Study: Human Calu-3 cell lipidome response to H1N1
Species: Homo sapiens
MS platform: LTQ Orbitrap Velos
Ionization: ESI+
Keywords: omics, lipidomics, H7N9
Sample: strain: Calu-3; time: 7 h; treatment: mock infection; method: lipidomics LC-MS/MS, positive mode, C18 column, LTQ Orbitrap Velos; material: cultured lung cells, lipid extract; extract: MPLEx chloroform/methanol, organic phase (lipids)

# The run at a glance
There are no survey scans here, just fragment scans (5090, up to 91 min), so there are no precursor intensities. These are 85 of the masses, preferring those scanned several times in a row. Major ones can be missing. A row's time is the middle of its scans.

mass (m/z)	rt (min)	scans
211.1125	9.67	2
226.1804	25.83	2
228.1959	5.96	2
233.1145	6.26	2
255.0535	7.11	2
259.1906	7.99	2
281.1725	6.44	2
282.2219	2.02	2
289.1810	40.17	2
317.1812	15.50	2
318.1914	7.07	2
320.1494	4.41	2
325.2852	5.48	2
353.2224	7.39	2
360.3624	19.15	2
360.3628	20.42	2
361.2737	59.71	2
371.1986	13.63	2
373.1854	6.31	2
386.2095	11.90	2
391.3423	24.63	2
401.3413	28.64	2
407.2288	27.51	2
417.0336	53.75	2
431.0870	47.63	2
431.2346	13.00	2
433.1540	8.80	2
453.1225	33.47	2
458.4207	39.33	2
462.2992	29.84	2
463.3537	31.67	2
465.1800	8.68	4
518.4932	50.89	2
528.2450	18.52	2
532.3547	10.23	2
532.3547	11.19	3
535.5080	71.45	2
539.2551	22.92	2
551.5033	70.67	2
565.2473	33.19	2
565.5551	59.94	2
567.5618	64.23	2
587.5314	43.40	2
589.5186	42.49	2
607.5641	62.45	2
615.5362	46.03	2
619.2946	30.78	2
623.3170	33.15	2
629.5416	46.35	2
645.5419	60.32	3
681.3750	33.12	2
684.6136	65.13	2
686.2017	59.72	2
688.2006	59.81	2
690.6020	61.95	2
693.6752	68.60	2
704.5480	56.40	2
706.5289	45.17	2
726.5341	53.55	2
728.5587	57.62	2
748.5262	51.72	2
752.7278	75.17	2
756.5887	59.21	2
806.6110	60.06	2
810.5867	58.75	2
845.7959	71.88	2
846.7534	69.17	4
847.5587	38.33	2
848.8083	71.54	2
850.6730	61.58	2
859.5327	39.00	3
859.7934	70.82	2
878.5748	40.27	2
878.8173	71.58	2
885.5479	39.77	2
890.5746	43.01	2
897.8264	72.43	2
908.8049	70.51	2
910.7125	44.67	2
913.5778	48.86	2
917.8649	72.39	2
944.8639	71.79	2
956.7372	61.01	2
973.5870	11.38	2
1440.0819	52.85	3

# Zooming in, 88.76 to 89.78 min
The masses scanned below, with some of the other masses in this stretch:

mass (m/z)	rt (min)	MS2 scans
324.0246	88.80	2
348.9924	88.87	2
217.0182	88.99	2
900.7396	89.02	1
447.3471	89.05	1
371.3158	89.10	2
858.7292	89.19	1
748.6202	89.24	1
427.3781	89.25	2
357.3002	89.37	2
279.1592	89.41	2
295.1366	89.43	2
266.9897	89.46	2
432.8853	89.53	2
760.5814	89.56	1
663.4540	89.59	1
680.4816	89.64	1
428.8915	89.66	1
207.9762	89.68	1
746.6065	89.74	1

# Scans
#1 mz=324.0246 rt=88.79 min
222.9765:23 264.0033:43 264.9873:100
Neutral losses: C2H4O2 to 264.0033. Candidate ion formulas, none certain: C8H16KNO8P+ 0.73. If right, neutral C8H16NO8P, [M+K]+. Assuming C8H16KNO8P+: peaks explained: 264.9873 C6H11KO7P+, 264.0033 C6H12KNO6P+, 222.9765 C4H9KO6P+. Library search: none.

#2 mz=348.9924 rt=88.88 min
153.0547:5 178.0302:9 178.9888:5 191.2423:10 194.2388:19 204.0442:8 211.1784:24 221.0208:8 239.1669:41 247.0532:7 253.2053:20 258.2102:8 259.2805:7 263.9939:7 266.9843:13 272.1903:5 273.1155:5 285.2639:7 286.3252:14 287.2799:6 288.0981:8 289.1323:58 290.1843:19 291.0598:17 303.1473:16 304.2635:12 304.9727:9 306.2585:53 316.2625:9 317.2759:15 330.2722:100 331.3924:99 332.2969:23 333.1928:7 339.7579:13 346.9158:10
Reads as inorganic or metal-containing ion. A better scan would help confirm this.

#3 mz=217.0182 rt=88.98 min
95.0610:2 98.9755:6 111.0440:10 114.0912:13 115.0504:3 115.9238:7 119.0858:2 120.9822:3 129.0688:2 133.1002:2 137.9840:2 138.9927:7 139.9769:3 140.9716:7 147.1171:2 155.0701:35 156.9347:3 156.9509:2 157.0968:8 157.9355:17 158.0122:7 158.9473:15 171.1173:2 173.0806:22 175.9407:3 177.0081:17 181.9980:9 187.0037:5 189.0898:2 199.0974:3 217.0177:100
Fragments with one fitting formula: 111.0440 C6H7O2+. No confident formula. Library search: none.

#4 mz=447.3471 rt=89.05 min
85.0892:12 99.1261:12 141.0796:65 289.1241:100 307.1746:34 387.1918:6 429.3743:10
Ion formula probably C28H47O4+. A better scan would help confirm this. Much of the strong signal is not assigned to this ion.

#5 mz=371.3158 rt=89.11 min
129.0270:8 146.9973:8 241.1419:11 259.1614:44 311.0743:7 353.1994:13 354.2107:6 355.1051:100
Composition C22H43O4+; not identified further. A better scan would help confirm this. Much of the strong signal is not assigned to this ion.

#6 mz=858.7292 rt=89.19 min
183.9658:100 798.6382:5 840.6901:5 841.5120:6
Ion formula probably C50H101NO7P+. Another ion of the same compound would help confirm this.

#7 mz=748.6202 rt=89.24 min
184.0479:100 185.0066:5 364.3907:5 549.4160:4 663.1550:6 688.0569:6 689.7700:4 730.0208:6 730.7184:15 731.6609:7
Ion formula probably C42H87NO7P+.

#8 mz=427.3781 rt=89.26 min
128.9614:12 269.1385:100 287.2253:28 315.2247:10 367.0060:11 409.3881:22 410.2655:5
Composition C26H51O4+; not identified further. A better scan would help confirm this. Much of the strong signal is not assigned to this ion.

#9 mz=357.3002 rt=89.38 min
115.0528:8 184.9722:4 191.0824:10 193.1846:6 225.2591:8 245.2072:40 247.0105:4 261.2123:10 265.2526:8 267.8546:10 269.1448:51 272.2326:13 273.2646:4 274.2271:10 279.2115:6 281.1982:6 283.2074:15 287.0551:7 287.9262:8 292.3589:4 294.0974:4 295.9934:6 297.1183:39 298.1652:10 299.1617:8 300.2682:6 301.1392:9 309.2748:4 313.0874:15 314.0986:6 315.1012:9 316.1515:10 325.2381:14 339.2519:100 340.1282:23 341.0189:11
Ion formula probably C21H41O4+. A better scan would help confirm this.

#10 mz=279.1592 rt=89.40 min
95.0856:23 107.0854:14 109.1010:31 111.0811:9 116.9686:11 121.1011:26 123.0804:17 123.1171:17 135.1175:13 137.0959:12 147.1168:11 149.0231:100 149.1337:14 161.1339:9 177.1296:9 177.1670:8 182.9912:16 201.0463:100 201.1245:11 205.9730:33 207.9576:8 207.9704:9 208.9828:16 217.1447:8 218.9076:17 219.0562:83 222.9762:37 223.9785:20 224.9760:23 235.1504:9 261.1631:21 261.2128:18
Ion C16H23O4+, likely [M+H]+ of C16H22O4; structure open.

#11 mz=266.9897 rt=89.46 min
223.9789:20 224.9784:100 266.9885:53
Reads as inorganic or metal-containing ion.

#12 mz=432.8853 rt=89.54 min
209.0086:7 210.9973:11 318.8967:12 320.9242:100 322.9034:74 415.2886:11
Reads as inorganic or metal-containing ion.

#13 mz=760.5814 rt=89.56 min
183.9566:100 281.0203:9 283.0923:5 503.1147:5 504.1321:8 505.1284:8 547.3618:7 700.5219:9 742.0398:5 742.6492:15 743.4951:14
Ion formula probably C42H83NO8P+. A better scan would help confirm this.

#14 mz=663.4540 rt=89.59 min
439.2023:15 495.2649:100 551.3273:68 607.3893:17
[M+H]+ of C42H63O4P, probably Tris(2,4-di-tert-butylphenyl)phosphate, CC(C)(C)c1ccc(OP(=O)(Oc2ccc(C(C)(C)C)cc2C(C)(C)C)Oc2ccc(C(C)(C)C)cc2C(C)(C)C)c(C(C)(C)C)c1.
Peaks:
  607.3893: C38H56O4P+ (loss of C4H8)
  551.3273: C34H48O4P+ (loss of C8H16)
  495.2649: C30H40O4P+ (loss of C12H24)
  439.2023: C26H32O4P+
Chance of each structure for C42H63O4P [M+H]+:
  Tris(2,4-di-tert-butylphenyl)phosphate, CC(C)(C)c1ccc(OP(=O)(Oc2ccc(C(C)(C)C)cc2C(C)(C)C)Oc2ccc(C(C)(C)C)cc2C(C)(C)C)c(C(C)(C)C)c1: 80%
  tris(3,5-ditert-butylphenyl) phosphate, CC(C)(C)c1cc(OP(=O)(Oc2cc(C(C)(C)C)cc(C(C)(C)C)c2)Oc2cc(C(C)(C)C)cc(C(C)(C)C)c2)cc(C(C)(C)C)c1: 4%
  other: 16%

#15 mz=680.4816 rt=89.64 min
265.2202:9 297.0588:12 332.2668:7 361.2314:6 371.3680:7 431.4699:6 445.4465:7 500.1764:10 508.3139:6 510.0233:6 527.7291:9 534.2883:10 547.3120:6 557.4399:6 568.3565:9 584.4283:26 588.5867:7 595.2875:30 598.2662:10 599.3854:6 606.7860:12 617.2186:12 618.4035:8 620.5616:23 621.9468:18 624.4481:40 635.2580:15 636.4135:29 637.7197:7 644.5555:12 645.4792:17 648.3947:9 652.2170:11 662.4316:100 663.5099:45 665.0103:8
Ion formula probably C42H67NO4P+. Another ion of the same compound would help confirm this.

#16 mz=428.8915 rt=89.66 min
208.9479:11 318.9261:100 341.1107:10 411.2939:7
Composition C9H16Cl6O4P+; not identified further. A better scan would help confirm this. Much of the strong signal is not assigned to this ion.

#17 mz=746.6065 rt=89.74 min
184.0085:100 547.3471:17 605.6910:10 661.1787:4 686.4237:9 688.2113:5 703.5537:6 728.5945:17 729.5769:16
Ion formula probably C42H85NO7P+.

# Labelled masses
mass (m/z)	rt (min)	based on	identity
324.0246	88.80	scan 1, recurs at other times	unassigned (perhaps background, or a peak's tail)
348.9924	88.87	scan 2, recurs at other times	probably an inorganic or metal-containing ion (perhaps background, or a peak's tail)
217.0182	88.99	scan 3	unassigned
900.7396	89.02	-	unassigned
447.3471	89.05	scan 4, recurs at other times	tentatively C28H47O4+ (the spectrum may be mixed) (perhaps background, or a peak's tail)
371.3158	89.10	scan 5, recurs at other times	probably C22H43O4+ (the spectrum may be mixed) (perhaps background, or a peak's tail)
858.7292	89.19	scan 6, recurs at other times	tentatively C50H101NO7P+ (perhaps background, or a peak's tail)
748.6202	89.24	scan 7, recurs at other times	tentatively C42H87NO7P+ (perhaps background, or a peak's tail)
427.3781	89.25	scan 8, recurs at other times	probably C26H51O4+ (the spectrum may be mixed) (perhaps background, or a peak's tail)
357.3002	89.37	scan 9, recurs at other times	tentatively C21H41O4+ (perhaps background, or a peak's tail)
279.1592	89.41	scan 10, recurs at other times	probably C16H22O4 [M+H]+ (perhaps background, or a peak's tail)
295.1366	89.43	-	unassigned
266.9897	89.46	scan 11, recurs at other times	probably an inorganic or metal-containing ion (perhaps background, or a peak's tail)
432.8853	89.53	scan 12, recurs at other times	probably an inorganic or metal-containing ion (perhaps background, or a peak's tail)
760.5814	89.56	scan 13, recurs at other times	tentatively C42H83NO8P+ (perhaps background, or a peak's tail)
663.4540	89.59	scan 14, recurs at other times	likely Tris(2,4-di-tert-butylphenyl)phosphate, C42H63O4P [M+H]+, usually a lab contaminant (perhaps background, or a peak's tail)
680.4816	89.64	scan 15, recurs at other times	tentatively C42H67NO4P+ (perhaps background, or a peak's tail)
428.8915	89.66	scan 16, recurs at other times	probably C9H16Cl6O4P+ (the spectrum may be mixed) (perhaps background, or a peak's tail)
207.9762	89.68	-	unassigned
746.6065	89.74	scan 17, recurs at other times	tentatively C42H85NO7P+ (perhaps background, or a peak's tail)